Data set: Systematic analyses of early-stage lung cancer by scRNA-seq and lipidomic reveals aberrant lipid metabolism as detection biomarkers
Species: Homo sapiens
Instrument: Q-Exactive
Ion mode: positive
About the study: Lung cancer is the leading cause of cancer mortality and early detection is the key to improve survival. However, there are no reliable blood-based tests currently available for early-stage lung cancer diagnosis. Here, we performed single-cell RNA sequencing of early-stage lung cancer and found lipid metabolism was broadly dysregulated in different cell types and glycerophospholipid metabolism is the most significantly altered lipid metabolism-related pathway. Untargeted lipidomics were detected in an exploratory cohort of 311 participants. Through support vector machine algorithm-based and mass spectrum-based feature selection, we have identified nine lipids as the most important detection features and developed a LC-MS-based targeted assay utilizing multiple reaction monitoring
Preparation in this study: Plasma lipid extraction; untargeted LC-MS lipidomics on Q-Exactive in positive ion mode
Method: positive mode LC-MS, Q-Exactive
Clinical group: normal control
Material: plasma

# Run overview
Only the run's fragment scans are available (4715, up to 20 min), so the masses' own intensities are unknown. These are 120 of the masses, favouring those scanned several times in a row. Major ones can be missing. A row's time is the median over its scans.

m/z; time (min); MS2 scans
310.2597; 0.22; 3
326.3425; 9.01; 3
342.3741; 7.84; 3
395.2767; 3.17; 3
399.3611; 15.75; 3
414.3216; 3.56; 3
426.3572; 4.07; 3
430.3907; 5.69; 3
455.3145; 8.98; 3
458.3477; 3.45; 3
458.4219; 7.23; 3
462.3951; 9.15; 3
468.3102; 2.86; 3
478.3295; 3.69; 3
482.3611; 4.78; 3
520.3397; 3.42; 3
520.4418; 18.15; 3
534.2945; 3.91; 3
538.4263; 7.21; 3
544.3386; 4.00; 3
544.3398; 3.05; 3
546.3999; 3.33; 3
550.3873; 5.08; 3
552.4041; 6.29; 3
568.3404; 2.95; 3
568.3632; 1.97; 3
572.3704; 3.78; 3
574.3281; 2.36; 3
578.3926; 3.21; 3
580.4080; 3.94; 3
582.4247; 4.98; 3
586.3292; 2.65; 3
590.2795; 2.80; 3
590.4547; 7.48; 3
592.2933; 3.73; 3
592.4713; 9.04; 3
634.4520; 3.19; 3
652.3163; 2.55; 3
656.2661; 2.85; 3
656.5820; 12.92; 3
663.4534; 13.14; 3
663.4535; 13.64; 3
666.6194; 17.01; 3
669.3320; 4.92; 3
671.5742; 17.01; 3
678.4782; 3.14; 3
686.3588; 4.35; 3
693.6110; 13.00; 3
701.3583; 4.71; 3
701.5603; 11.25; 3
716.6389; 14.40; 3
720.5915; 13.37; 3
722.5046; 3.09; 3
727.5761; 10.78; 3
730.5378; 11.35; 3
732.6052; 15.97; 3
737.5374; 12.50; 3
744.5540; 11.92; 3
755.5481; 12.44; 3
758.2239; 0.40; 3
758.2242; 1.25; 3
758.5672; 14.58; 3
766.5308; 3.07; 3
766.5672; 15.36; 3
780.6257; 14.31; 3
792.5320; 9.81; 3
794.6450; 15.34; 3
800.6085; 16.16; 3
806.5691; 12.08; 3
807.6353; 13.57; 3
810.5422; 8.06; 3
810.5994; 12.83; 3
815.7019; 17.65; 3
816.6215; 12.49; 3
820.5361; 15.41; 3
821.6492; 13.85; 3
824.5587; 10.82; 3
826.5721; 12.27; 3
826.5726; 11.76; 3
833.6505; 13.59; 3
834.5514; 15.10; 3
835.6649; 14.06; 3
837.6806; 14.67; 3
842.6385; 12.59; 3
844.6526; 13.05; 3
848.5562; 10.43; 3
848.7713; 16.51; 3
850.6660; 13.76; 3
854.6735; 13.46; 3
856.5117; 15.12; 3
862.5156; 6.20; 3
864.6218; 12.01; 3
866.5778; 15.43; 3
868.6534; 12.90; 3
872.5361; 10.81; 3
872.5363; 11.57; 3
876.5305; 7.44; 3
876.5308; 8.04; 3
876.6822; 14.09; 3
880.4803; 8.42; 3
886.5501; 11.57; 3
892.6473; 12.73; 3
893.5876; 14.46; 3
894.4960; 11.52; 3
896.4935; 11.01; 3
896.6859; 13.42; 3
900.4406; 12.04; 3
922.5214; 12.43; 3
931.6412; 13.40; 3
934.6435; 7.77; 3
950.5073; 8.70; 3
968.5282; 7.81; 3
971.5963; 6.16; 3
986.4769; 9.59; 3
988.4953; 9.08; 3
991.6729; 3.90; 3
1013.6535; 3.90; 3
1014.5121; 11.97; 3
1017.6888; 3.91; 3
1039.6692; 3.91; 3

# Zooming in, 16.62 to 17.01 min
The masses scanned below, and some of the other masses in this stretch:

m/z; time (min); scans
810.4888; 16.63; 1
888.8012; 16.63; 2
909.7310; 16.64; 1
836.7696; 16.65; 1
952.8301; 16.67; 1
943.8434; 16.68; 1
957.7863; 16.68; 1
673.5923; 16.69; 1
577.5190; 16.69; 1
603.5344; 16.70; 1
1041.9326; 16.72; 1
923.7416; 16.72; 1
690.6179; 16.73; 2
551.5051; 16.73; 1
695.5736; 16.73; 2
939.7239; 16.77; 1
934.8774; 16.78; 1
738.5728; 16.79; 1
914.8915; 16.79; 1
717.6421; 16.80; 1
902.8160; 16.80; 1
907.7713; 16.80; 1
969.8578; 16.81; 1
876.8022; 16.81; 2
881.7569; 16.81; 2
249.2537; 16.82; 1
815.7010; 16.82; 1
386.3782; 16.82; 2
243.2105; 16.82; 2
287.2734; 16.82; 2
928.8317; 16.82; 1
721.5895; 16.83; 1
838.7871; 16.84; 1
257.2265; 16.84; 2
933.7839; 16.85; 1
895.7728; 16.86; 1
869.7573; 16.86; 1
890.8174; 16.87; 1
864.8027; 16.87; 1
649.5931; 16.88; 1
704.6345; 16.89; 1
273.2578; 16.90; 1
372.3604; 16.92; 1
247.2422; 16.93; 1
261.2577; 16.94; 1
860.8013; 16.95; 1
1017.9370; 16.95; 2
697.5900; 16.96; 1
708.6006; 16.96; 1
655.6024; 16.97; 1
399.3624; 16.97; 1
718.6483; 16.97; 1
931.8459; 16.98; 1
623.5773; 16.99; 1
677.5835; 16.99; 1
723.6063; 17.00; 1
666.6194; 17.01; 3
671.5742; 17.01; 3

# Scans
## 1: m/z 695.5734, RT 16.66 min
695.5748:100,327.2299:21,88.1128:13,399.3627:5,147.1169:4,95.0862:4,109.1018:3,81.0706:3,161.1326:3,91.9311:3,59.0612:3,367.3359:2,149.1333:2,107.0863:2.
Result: Tentatively the lipid CE 20:4 (C47H76O2, [M+Na]+). Confidence 0.62.
Fragment ions: 695.5748 C47H76NaO2+ (precursor); 327.2299 C20H32NaO2+; 161.1326 C12H17+; 149.1333 C11H17+; 147.1169 C11H15+; 109.1018 C8H13+; 107.0863 C8H11+; 95.0862 C7H11+; 81.0706 C6H9+

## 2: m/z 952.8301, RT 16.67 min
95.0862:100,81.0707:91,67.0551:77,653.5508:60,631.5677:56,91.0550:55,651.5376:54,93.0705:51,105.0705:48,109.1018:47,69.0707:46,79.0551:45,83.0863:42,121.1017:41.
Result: [M+NH4]+ of TG 58:6, C61H106O6 (rule-based lipid annotation).
Fragment ions: 653.5508 C43H73O4+; 651.5376 C43H71O4+; 631.5677 C41H75O4+; 121.1017 C9H13+; 109.1018 C8H13+; 105.0705 C8H9+; 95.0862 C7H11+; 93.0705 C7H9+; 91.0550 C7H7+; 83.0863 C6H11+; 81.0707 C6H9+; 79.0551 C6H7+; 69.0707 C5H9+; 67.0551 C5H7+

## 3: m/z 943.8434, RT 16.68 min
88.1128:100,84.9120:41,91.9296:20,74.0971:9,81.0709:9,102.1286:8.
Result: The ion is C59H111N2O6+. This ion alone may not settle the call. Confidence 0.96.
Fragment ions: 102.1286 C6H16N+; 88.1128 C5H14N+; 81.0709 C6H9+; 74.0971 C4H12N+

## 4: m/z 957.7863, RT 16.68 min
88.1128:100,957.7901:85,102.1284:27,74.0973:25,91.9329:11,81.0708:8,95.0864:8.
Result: Comes out with scan 2, and the two masses fit one molecule, C61H106O6, as [M+NH4]+ there and [M+Na]+ here. That would make the ion C61H106NaO6+.

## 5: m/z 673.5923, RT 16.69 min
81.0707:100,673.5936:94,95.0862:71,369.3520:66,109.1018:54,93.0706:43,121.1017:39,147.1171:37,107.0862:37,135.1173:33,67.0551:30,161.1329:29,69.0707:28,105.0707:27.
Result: Appears at about the same time as scan 1, and together they fit one molecule, C47H76O2, as [M+Na]+ there and [M+H]+ here. Probably CE 20:4, C47H76O2, as [M+H]+. Confidence 0.84.
Fragment ions: 673.5936 C47H77O2+ (precursor); 369.3520 C27H45+; 161.1329 C12H17+; 147.1171 C11H15+; 135.1173 C10H15+; 121.1017 C9H13+; 109.1018 C8H13+; 107.0862 C8H11+; 105.0707 C8H9+; 95.0862 C7H11+; 93.0706 C7H9+; 81.0707 C6H9+; 69.0707 C5H9+; 67.0551 C5H7+

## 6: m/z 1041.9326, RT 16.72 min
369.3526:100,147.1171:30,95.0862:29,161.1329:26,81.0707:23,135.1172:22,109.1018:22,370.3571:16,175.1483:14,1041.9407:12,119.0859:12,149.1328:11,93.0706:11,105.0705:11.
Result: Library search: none. No formula scored well. Fragments with one fitting formula: 119.0859 C9H11+, 109.1018 C8H13+, 105.0705 C8H9+, 95.0862 C7H11+, 93.0706 C7H9+, 81.0707 C6H9+.

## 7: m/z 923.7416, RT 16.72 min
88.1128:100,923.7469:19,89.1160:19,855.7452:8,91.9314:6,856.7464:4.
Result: Ion formula probably C57H104KO6+. This ion alone may not settle the call. Some main peaks are unassigned, so the spectrum may be mixed.

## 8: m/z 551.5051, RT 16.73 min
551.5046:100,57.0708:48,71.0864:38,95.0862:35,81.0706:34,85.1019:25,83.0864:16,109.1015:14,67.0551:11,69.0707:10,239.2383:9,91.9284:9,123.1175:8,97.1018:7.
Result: Ion formula probably C35H67O4+.
Fragment ions: 551.5046 C35H67O4+ (precursor); 239.2383 C16H31O+; 123.1175 C9H15+; 109.1015 C8H13+; 97.1018 C7H13+; 95.0862 C7H11+; 85.1019 C6H13+; 83.0864 C6H11+; 81.0706 C6H9+; 71.0864 C5H11+; 69.0707 C5H9+; 67.0551 C5H7+; 57.0708 C4H9+

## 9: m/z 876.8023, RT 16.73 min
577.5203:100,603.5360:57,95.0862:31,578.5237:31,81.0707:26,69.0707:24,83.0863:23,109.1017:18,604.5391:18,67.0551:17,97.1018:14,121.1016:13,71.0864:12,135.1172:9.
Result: Level 3: TG 52:2 | C55H102O6 | [M+NH4]+.
Fragment ions: 603.5360 C39H71O4+; 577.5203 C37H69O4+; 135.1172 C10H15+; 121.1016 C9H13+; 109.1017 C8H13+; 97.1018 C7H13+; 95.0862 C7H11+; 83.0863 C6H11+; 81.0707 C6H9+; 71.0864 C5H11+; 69.0707 C5H9+; 67.0551 C5H7+

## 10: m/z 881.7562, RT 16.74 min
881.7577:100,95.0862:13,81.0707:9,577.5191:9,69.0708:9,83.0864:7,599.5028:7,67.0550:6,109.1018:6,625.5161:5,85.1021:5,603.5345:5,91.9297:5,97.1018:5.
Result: Elutes with scan 9, and the two masses fit one molecule, C55H102O6, as [M+NH4]+ there and [M+Na]+ here. That would make the ion C55H102NaO6+.
Fragment ions: 881.7577 C55H102NaO6+ (precursor); 625.5161 C39H70NaO4+; 109.1018 C8H13+; 97.1018 C7H13+; 95.0862 C7H11+; 85.1021 C6H13+; 83.0864 C6H11+; 81.0707 C6H9+; 69.0708 C5H9+; 67.0550 C5H7+

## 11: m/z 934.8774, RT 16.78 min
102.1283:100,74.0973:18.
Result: Ion formula probably C59H114NO6+. What was isolated is the M+2 isotope of that ion. Confidence 0.55.

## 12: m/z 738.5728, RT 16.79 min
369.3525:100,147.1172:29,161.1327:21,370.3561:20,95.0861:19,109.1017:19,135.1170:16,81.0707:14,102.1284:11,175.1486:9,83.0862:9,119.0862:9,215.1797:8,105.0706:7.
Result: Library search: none. No formula scored well. Fragments with one fitting formula: 119.0862 C9H11+, 109.1017 C8H13+, 105.0706 C8H9+, 102.1284 C6H16N+, 95.0861 C7H11+, 83.0862 C6H11+, 81.0707 C6H9+.

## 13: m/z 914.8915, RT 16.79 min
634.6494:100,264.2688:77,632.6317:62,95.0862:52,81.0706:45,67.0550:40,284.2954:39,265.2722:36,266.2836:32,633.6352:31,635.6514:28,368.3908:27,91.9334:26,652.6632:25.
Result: Ion formula probably C60H116NO4+. A better scan would help confirm this. Confidence 0.69.
Structure candidates for C60H115NO4 [M+H]+, most likely first: CCCCCCCCC=CCCCCCCCC(=O)OCC(NC(=O)CCCCCCCCCCCCCCCCCCCCCCC)C(O)C=CCCCCCCCCCCCCC (in silico): 11%; none of these: 89%
Fragment ions: 652.6632 C42H86NO3+; 634.6494 C42H84NO2+; 368.3908 C24H50NO+; 284.2954 C18H38NO+; 266.2836 C18H36N+; 264.2688 C18H34N+; 95.0862 C7H11+; 81.0706 C6H9+; 67.0550 C5H7+

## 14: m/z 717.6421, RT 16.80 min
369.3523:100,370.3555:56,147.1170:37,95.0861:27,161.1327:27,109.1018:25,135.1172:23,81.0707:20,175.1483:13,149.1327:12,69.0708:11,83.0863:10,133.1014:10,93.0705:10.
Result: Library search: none. No formula scored well. Fragments with one fitting formula: 109.1018 C8H13+, 95.0861 C7H11+, 93.0705 C7H9+, 83.0863 C6H11+, 81.0707 C6H9+, 69.0708 C5H9+.

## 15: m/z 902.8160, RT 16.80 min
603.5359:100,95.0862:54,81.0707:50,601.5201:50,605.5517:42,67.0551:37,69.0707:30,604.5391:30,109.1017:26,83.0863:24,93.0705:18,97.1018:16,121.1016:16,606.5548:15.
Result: Level 3: TG 54:3 | C57H104O6 | [M+NH4]+.
Fragment ions: 605.5517 C39H73O4+; 603.5359 C39H71O4+; 601.5201 C39H69O4+; 121.1016 C9H13+; 109.1017 C8H13+; 97.1018 C7H13+; 95.0862 C7H11+; 93.0705 C7H9+; 83.0863 C6H11+; 81.0707 C6H9+; 69.0707 C5H9+; 67.0551 C5H7+

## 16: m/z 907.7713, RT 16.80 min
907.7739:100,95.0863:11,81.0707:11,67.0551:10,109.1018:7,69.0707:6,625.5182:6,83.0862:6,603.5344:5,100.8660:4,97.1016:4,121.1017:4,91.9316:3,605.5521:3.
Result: Appears at about the same time as scan 15, and together they fit one molecule, C57H104O6, as [M+NH4]+ there and [M+Na]+ here. So this ion is probably C57H104NaO6+.
Fragment ions: 907.7739 C57H104NaO6+ (precursor); 121.1017 C9H13+; 109.1018 C8H13+; 97.1016 C7H13+; 95.0863 C7H11+; 83.0862 C6H11+; 81.0707 C6H9+; 69.0707 C5H9+; 67.0551 C5H7+

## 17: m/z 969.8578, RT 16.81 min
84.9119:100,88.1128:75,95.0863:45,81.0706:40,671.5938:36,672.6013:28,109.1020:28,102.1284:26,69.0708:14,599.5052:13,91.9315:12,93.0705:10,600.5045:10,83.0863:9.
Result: The ion is C61H113N2O6+. This ion alone may not settle the call. Confidence 0.97.
Fragment ions: 672.6013 C43H78NO4+; 671.5938 C39H79N2O6+; 600.5045 C38H66NO4+; 109.1020 C8H13+; 102.1284 C6H16N+; 95.0863 C7H11+; 93.0705 C7H9+; 88.1128 C5H14N+; 83.0863 C6H11+; 81.0706 C6H9+; 69.0708 C5H9+

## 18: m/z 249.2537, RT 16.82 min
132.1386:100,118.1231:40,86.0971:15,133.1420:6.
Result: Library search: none. No formula scored well. Fragments with one fitting formula: 132.1386 C7H18NO+, 118.1231 C6H16NO+.

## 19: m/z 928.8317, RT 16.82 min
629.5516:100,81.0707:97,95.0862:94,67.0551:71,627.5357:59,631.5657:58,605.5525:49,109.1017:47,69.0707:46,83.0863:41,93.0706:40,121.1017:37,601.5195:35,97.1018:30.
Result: Level 3: TG 56:4 | C59H106O6 | [M+NH4]+. Only the total of carbons and double bonds is known.
Fragment ions: 631.5657 C41H75O4+; 629.5516 C41H73O4+; 627.5357 C41H71O4+; 605.5525 C39H73O4+; 601.5195 C39H69O4+; 121.1017 C9H13+; 109.1017 C8H13+; 97.1018 C7H13+; 95.0862 C7H11+; 93.0706 C7H9+; 83.0863 C6H11+; 81.0707 C6H9+; 69.0707 C5H9+; 67.0551 C5H7+

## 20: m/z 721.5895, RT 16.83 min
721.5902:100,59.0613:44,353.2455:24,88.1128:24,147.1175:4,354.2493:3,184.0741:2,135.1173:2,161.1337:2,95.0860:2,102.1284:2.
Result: Ion formula probably C49H78NaO2+.

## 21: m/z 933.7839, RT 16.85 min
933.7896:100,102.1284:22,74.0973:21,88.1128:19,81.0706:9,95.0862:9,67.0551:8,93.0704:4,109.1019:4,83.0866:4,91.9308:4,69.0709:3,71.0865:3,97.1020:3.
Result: Comes out with scan 19, and together they fit one molecule, C59H106O6, as [M+NH4]+ there and [M+Na]+ here. That would make the ion C59H106NaO6+.

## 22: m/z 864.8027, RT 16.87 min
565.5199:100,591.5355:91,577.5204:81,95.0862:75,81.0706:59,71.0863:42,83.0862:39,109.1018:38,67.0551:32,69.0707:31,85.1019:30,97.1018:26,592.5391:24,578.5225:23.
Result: The ion is C54H106NO6+. Confidence 1.00. Likely class: Glycerolipids.
Fragment ions: 591.5355 C38H71O4+; 577.5204 C37H69O4+; 565.5199 C36H69O4+; 109.1018 C8H13+; 97.1018 C7H13+; 95.0862 C7H11+; 85.1019 C6H13+; 83.0862 C6H11+; 81.0706 C6H9+; 71.0863 C5H11+; 69.0707 C5H9+; 67.0551 C5H7+

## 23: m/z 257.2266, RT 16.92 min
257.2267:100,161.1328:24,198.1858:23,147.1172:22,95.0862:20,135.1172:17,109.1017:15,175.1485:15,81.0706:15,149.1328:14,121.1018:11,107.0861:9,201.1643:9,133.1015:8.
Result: The ion is C19H29+. Confidence 1.00.
Structure candidates, most likely first: Androstane-3,17-diol, CC12CCC3C(CCC4CC(O)CCC43C)C1CCC2O as [M+H-2H2O]+: 17%; CC12CCCC1C1CC=C3CC(O)CCC3(C)C1CC2 as [M+H-H2O]+: 9%; CC12CCCC=C1CCC1C2CCC2(C)C(O)CCC12 as [M+H-H2O]+: 9%; none of these: 65%
Fragment ions: 257.2267 C19H29+ (precursor); 201.1643 C15H21+; 175.1485 C13H19+; 161.1328 C12H17+; 149.1328 C11H17+; 147.1172 C11H15+; 135.1172 C10H15+; 133.1015 C10H13+; 121.1018 C9H13+; 109.1017 C8H13+; 107.0861 C8H11+; 95.0862 C7H11+; 81.0706 C6H9+

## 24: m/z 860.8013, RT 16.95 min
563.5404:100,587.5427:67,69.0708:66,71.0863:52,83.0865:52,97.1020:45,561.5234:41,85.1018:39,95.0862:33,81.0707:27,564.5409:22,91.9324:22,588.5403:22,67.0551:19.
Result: The ion is C55H106NO5+. Confidence 0.99. Likely class: Glycerolipids.
Fragment ions: 588.5403 C38H70NO3+; 587.5427 C39H71O3+; 563.5404 C37H71O3+; 561.5234 C37H69O3+; 97.1020 C7H13+; 95.0862 C7H11+; 85.1018 C6H13+; 83.0865 C6H11+; 81.0707 C6H9+; 71.0863 C5H11+; 69.0708 C5H9+; 67.0551 C5H7+

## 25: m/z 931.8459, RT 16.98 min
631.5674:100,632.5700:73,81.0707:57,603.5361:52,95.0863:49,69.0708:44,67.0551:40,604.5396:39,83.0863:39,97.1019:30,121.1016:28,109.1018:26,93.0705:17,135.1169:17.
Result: The ion is C58H111N2O6+. This ion alone may not settle the call. Confidence 0.97.
Fragment ions: 632.5700 C40H74NO4+; 135.1169 C10H15+; 121.1016 C9H13+; 109.1018 C8H13+; 97.1019 C7H13+; 95.0863 C7H11+; 93.0705 C7H9+; 83.0863 C6H11+; 81.0707 C6H9+; 69.0708 C5H9+; 67.0551 C5H7+

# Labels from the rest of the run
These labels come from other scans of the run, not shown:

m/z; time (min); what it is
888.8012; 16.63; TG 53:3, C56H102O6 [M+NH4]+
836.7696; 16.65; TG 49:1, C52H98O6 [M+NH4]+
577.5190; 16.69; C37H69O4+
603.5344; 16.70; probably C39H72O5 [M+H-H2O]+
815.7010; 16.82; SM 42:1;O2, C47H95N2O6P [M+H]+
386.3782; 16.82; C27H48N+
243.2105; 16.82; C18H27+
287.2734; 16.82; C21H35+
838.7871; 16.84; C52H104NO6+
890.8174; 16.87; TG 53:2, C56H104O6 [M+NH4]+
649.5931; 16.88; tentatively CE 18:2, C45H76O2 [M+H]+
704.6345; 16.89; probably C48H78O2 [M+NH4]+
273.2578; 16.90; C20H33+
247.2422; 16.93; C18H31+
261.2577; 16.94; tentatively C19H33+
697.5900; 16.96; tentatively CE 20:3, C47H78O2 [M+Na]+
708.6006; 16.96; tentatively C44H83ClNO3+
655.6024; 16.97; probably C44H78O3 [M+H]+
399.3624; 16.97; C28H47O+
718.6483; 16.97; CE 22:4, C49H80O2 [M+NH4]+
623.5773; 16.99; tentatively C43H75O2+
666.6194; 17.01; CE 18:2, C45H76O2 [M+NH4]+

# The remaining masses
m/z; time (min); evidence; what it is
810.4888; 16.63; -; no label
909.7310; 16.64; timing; probably [M+K]+ of the molecule that gives 888.8012 (TG 53:3)
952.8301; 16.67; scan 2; TG 58:6, C61H106O6 [M+NH4]+
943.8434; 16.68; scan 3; probably C59H111N2O6+
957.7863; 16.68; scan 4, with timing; probably [M+Na]+ of the molecule that gives 952.8301 (TG 58:6)
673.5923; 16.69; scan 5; likely CE 20:4, C47H76O2 [M+H]+
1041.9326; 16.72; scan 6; no label
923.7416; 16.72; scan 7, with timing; probably [M+K]+ of the molecule that gives 902.8160 (TG 54:3)
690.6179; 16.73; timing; probably [M+NH4]+ of the molecule that gives 673.5923 (likely CE 20:4)
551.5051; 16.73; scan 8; tentatively C35H67O4+
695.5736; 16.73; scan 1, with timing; probably [M+Na]+ of the molecule that gives 673.5923 (likely CE 20:4)
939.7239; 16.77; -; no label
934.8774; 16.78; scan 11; perhaps an isotope peak of C59H114NO6+
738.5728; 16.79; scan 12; no label
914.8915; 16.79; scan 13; tentatively C60H116NO4+
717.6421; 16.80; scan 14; no label
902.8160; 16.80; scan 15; TG 54:3, C57H104O6 [M+NH4]+
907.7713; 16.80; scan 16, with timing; probably [M+Na]+ of the molecule that gives 902.8160 (TG 54:3)
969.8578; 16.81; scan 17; probably C61H113N2O6+
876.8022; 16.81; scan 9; TG 52:2, C55H102O6 [M+NH4]+
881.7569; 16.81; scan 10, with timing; probably [M+Na]+ of the molecule that gives 876.8022 (TG 52:2)
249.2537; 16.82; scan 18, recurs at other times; no label (perhaps background, or a peak's tail)
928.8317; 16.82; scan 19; TG 56:4, C59H106O6 [M+NH4]+
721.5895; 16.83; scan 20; tentatively C49H78NaO2+
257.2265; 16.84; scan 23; C19H29+
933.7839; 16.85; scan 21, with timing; probably [M+Na]+ of the molecule that gives 928.8317 (TG 56:4)
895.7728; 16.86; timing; probably [M+Na]+ of the molecule that gives 890.8174 (TG 53:2)
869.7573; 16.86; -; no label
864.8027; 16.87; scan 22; C54H106NO6+
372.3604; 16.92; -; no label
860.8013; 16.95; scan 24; C55H106NO5+
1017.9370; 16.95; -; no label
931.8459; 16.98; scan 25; probably C58H111N2O6+
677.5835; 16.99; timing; probably [M+Na]+ of the molecule that gives 655.6024 (C44H78O3)
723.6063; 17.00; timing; probably [M+Na]+ of the molecule that gives 718.6483 (CE 22:4)
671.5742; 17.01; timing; probably [M+Na]+ of the molecule that gives 666.6194 (CE 18:2)

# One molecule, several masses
- At 16.63 min, 2 masses probably come from one molecule, TG 53:3 (C56H102O6): 888.8012 [M+NH4]+ and 909.7310 [M+K]+.
- At 16.67 min, 2 masses probably come from one molecule, TG 58:6 (C61H106O6): 952.8301 [M+NH4]+ and 957.7863 [M+Na]+.
- At 16.69 min, 3 masses probably come from one molecule, likely CE 20:4 (C47H76O2): 673.5923 [M+H]+, 695.5736 [M+Na]+ and 690.6179 [M+NH4]+.
- At 16.80 min, 3 masses probably come from one molecule, TG 54:3 (C57H104O6): 902.8160 [M+NH4]+, 907.7713 [M+Na]+ and 923.7416 [M+K]+.
- At 16.81 min, 2 masses probably come from one molecule, TG 52:2 (C55H102O6): 876.8022 [M+NH4]+ and 881.7569 [M+Na]+.
- At 16.82 min, 2 masses probably come from one molecule, TG 56:4 (C59H106O6): 928.8317 [M+NH4]+ and 933.7839 [M+Na]+.
- At 16.87 min, 2 masses probably come from one molecule, TG 53:2 (C56H104O6): 890.8174 [M+NH4]+ and 895.7728 [M+Na]+.
- At 16.97 min, 2 masses probably come from one molecule, C44H78O3: 655.6024 [M+H]+ and 677.5835 [M+Na]+.
- At 16.97 min, 2 masses probably come from one molecule, CE 22:4 (C49H80O2): 718.6483 [M+NH4]+ and 723.6063 [M+Na]+.
- At 17.01 min, 2 masses probably come from one molecule, CE 18:2 (C45H76O2): 666.6194 [M+NH4]+ and 671.5742 [M+Na]+.